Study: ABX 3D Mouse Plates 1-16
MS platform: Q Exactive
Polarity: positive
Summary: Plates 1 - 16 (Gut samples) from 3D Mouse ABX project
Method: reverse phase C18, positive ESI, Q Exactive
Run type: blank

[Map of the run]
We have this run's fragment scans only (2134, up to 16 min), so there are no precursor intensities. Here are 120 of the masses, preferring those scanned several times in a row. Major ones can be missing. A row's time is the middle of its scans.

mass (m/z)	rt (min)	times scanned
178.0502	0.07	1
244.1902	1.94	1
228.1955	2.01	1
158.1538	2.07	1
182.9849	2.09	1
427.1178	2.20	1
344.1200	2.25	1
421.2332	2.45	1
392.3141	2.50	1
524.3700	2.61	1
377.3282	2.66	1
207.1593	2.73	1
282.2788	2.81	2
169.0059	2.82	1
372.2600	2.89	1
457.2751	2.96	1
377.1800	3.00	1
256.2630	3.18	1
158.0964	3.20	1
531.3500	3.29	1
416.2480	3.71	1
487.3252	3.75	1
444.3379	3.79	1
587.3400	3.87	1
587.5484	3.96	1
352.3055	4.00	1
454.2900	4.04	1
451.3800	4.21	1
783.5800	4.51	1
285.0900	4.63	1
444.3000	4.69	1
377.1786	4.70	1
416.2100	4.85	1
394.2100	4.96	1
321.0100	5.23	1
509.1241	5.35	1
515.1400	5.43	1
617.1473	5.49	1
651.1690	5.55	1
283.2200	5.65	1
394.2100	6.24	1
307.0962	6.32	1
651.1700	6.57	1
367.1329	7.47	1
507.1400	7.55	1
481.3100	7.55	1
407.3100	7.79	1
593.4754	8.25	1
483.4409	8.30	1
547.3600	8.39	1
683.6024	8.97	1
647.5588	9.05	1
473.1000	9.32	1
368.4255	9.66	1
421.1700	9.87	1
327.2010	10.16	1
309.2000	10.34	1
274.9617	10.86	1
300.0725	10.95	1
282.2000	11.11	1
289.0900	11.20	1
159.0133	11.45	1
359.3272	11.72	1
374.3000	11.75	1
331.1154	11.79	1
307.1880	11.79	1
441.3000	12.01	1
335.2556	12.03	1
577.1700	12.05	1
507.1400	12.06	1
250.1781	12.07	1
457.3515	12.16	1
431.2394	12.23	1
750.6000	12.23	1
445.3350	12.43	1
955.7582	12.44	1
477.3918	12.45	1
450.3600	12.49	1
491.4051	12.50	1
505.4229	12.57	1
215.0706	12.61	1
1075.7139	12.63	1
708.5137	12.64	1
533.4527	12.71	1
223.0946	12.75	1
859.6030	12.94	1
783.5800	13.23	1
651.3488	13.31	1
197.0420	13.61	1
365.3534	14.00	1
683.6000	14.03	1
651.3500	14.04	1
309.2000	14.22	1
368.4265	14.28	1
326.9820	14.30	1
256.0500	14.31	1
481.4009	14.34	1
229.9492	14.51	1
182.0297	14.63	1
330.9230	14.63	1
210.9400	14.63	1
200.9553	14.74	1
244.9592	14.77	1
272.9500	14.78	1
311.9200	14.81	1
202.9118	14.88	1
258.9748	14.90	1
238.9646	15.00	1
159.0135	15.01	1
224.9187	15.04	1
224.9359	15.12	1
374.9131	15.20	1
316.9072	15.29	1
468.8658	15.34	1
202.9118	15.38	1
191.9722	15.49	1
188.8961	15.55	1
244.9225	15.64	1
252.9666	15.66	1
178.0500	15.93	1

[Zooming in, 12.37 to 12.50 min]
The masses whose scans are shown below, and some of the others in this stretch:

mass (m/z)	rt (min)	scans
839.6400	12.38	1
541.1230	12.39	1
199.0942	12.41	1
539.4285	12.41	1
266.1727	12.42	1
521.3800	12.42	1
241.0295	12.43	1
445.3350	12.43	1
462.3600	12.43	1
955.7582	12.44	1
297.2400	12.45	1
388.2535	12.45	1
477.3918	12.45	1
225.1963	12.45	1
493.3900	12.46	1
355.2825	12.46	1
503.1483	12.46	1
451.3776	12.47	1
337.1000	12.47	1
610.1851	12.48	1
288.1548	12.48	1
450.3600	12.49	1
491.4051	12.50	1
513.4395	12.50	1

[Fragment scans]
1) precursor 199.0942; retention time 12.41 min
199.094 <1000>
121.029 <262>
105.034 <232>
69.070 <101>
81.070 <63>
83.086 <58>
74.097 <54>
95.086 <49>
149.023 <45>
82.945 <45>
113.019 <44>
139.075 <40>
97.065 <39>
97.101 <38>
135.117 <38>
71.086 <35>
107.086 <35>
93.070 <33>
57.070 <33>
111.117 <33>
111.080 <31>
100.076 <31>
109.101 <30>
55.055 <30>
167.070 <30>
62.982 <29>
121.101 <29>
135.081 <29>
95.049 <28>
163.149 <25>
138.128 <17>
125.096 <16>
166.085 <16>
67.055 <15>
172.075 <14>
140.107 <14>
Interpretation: Low-mass fragments fit 97.101 C7H13+, 83.086 C6H11+, 71.086 C5H11+, 69.070 C5H9+, 57.070 C4H9+, 55.055 C4H7+.

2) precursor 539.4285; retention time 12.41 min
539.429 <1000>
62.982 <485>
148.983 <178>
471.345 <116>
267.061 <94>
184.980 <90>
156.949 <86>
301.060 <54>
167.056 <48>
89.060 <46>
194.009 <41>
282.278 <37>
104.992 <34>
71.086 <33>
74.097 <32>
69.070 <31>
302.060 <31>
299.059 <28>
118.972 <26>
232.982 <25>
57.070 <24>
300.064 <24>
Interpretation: Low-mass fragments fit 89.060 C4H9O2+, 74.097 C4H12N+, 71.086 C5H11+, 69.070 C5H9+, 57.070 C4H9+.

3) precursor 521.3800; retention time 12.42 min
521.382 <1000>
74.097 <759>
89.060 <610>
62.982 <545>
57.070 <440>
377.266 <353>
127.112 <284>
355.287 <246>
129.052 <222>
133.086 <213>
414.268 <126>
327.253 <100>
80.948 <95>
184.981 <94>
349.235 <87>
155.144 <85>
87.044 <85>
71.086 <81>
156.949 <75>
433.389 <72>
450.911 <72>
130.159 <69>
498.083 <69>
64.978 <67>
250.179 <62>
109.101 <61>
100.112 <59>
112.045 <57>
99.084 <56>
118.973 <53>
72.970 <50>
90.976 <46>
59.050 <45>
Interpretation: Low-mass fragments fit 155.144 C10H19O+, 130.159 C8H20N+, 109.101 C8H13+, 100.112 C6H14N+, 89.060 C4H9O2+, 87.044 C4H7O2+, 74.097 C4H12N+, 71.086 C5H11+, 59.050 C3H7O+, 57.070 C4H9+.

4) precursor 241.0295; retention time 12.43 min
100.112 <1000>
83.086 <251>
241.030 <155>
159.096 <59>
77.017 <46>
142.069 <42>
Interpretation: Best ion formula, uncertain: C12H10NaO2S+. This ion alone may not settle the call.

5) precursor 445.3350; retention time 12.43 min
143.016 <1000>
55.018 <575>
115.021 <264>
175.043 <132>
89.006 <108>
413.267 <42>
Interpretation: Likely methyl 3-(3-octadecoxy-3-oxopropyl)sulfanylpropanoate, CCCCCCCCCCCCCCCCCCOC(=O)CCSCCC(=O)OC or a close isomer (C25H48O4S, [M+H]+).
Peak assignments:
- 175.043: C7H11O3S+
- 143.016: C6H7O2S+
- 115.021: C5H7OS+
- 89.006: C3H5OS+
- 55.018: C3H3O+

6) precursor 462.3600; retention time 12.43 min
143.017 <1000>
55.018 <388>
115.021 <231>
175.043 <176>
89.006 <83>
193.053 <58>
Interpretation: Comes out with scan 5, and the two masses fit one molecule, C25H48O4S, as [M+H]+ there and [M+NH4]+ here. Tentatively methyl 3-(3-octadecoxy-3-oxopropyl)sulfanylpropanoate, CCCCCCCCCCCCCCCCCCOC(=O)CCSCCC(=O)OC or a related isomer (C25H48O4S, [M+NH4]+).
Chance of each structure for C25H48O4S [M+NH4]+:
- methyl 3-(3-octadecoxy-3-oxopropyl)sulfanylpropanoate, CCCCCCCCCCCCCCCCCCOC(=O)CCSCCC(=O)OC, p=41%
- something else, p=59%
Peak assignments:
- 193.053: C7H13O4S+
- 175.043: C7H11O3S+
- 143.017: C6H7O2S+
- 115.021: C5H7OS+
- 89.006: C3H5OS+
- 55.018: C3H3O+

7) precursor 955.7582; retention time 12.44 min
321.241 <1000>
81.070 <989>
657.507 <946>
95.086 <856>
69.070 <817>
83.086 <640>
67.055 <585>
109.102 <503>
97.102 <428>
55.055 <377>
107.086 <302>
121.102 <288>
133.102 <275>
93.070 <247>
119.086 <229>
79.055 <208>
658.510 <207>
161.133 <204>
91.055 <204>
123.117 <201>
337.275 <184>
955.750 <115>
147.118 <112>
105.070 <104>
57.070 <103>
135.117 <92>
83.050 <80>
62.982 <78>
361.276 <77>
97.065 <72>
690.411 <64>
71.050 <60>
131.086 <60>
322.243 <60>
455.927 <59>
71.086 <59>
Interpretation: Best ion formula, uncertain: C57H104NaO9+.
Peak assignments:
- 955.750: precursor
- 361.276: C23H37O3+
- 337.275: C21H37O3+
- 321.241: C18H34NaO3+
- 161.133: C12H17+
- 147.118: C11H15+
- 135.117: C10H15+
- 133.102: C10H13+
- 131.086: C10H11+
- 123.117: C9H15+
- 121.102: C9H13+
- 119.086: C9H11+
- 109.102: C8H13+
- 107.086: C8H11+
- 105.070: C8H9+
- 97.102: C7H13+
- 97.065: C6H9O+
- 95.086: C7H11+
- 93.070: C7H9+
- 91.055: C7H7+
- 83.086: C6H11+
- 83.050: C5H7O+
- 81.070: C6H9+
- 79.055: C6H7+
- 71.086: C5H11+
- 71.050: C4H7O+
- 69.070: C5H9+
- 67.055: C5H7+
- 57.070: C4H9+
- 55.055: C4H7+

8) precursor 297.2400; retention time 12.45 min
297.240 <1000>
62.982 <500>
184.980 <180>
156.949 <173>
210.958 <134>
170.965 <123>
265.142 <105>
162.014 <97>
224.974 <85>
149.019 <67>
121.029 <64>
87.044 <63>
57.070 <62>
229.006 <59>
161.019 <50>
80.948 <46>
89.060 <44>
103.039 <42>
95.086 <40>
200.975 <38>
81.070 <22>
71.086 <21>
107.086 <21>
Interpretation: Low-mass fragments fit 95.086 C7H11+, 89.060 C4H9O2+, 87.044 C4H7O2+, 57.070 C4H9+.

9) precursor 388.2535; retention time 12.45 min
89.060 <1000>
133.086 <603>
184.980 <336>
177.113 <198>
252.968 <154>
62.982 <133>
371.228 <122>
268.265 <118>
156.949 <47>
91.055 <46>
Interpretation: Likely Octaethylene glycol, OCCOCCOCCOCCOCCOCCOCCOCCO (C16H34O9, [M+NH4]+).
Chance of each structure for C16H34O9 [M+NH4]+:
- Octaethylene glycol, OCCOCCOCCOCCOCCOCCOCCOCCO, p=84%
- something else, p=16%
Peak assignments:
- 371.228: C16H35O9+ (NH3 lost)
- 177.113: C8H17O4+ from *CCOCCOCCOCCO
- 133.086: C6H13O3+ from *CCOCCOCCO
- 91.055: C7H7+
- 89.060: C4H9O2+ from *CCOCCO

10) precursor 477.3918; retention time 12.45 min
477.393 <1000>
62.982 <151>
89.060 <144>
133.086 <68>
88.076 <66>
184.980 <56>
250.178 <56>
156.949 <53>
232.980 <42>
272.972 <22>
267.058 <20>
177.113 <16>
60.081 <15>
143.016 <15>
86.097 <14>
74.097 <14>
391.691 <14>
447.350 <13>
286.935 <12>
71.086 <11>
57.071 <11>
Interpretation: Low-mass fragments fit 89.060 C4H9O2+, 88.076 C4H10NO+, 86.097 C5H12N+, 74.097 C4H12N+, 71.086 C5H11+, 60.081 C3H10N+, 57.071 C4H9+.

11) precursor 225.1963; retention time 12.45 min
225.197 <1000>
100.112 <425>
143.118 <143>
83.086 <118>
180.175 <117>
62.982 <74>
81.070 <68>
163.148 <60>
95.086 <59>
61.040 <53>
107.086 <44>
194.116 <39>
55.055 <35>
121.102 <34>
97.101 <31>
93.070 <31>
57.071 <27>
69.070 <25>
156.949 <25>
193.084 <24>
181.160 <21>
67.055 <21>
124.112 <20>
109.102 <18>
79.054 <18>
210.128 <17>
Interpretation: Tentatively Dicyclohexylurea, O=C(NC1CCCCC1)NC1CCCCC1 or a related isomer (C13H24N2O, [M+H]+).
Chance of each structure for C13H24N2O [M+H]+:
- Dicyclohexylurea, O=C(NC1CCCCC1)NC1CCCCC1, p=37%
- something else, p=63%
Peak assignments:
- 225.197: precursor
- 181.160: C12H21O+ (CH4N2 lost)
- 180.175: C12H22N+ (CH3NO lost)
- 163.148: C12H19+ (CH6N2O lost)
- 143.118: C7H15N2O+ (C6H10 lost)
- 124.112: C8H14N+
- 121.102: C9H13+
- 109.102: C8H13+
- 107.086: C8H11+
- 100.112: C6H14N+
- 97.101: C7H13+
- 95.086: C7H11+
- 93.070: C7H9+
- 83.086: C6H11+
- 81.070: C6H9+
- 79.054: C6H7+
- 69.070: C5H9+
- 67.055: C5H7+
- 57.071: C4H9+
- 55.055: C4H7+

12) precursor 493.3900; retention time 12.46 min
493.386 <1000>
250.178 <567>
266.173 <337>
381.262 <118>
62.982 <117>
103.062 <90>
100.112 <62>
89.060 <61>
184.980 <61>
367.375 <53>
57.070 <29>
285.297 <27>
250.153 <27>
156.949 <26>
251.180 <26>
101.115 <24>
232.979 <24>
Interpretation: Low-mass fragments fit 100.112 C6H14N+, 89.060 C4H9O2+, 57.070 C4H9+.

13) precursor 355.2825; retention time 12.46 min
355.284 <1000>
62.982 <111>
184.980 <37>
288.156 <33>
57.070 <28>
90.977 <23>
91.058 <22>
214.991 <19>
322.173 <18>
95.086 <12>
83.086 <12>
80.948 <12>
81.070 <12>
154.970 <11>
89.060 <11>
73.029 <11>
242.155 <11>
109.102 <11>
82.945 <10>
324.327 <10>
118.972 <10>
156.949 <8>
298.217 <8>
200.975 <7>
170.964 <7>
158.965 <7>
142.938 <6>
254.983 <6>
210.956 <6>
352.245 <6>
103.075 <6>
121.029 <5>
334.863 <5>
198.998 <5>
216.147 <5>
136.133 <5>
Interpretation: Best ion formula, uncertain: C21H39O4+. The call may need more than this one scan.

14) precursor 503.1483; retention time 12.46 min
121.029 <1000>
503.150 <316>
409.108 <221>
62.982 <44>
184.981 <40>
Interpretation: Formula candidates: C18H28N2NaO13+ 0.12.

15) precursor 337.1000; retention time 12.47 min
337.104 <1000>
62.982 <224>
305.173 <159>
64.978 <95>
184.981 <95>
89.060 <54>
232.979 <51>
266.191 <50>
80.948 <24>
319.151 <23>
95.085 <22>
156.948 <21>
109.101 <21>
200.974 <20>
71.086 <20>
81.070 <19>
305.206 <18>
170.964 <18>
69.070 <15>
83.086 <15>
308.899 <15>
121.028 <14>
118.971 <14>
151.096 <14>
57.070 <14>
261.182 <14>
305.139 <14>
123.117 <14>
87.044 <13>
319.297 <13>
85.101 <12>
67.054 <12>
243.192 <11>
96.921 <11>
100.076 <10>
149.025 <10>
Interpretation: Low-mass fragments fit 123.117 C9H15+, 109.101 C8H13+, 95.085 C7H11+, 89.060 C4H9O2+, 87.044 C4H7O2+, 85.101 C6H13+, 83.086 C6H11+, 81.070 C6H9+, 71.086 C5H11+, 69.070 C5H9+, 67.054 C5H7+, 57.070 C4H9+.

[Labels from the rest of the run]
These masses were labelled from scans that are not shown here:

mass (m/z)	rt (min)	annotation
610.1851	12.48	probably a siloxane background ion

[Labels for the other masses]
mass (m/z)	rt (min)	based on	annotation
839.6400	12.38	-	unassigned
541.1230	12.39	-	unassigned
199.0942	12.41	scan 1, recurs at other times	unassigned (perhaps background, or a peak's tail)
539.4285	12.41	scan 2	unassigned
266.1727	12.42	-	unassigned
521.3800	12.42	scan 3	unassigned
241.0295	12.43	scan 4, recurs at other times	tentatively C12H10NaO2S+ (perhaps background, or a peak's tail)
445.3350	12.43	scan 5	likely methyl 3-(3-octadecoxy-3-oxopropyl)sulfanylpropanoate or an isomer, C25H48O4S [M+H]+, usually a lab contaminant
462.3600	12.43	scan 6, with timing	probably [M+NH4]+ of the molecule that gives 445.3350 (C25H48O4S), usually a lab contaminant
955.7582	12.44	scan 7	tentatively C57H104NaO9+
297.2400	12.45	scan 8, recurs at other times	unassigned (perhaps background, or a peak's tail)
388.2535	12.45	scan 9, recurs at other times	likely Octaethylene glycol, C16H34O9 [M+NH4]+, usually a lab contaminant (perhaps background, or a peak's tail)
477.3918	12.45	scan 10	unassigned
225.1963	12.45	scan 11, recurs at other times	tentatively Dicyclohexylurea or an isomer, C13H24N2O [M+H]+, usually a lab contaminant (perhaps background, or a peak's tail)
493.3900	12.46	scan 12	unassigned
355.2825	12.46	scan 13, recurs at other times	tentatively C21H39O4+ (perhaps background, or a peak's tail)
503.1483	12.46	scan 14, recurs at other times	unassigned (perhaps background, or a peak's tail)
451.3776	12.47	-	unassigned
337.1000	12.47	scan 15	unassigned
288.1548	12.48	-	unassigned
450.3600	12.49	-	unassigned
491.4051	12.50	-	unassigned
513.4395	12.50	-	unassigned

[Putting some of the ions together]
- At 12.43 min, 2 masses probably come from one molecule, likely methyl 3-(3-octadecoxy-3-oxopropyl)sulfanylpropanoate or an isomer (C25H48O4S), usually a lab contaminant: 445.3350 [M+H]+ and 462.3600 [M+NH4]+.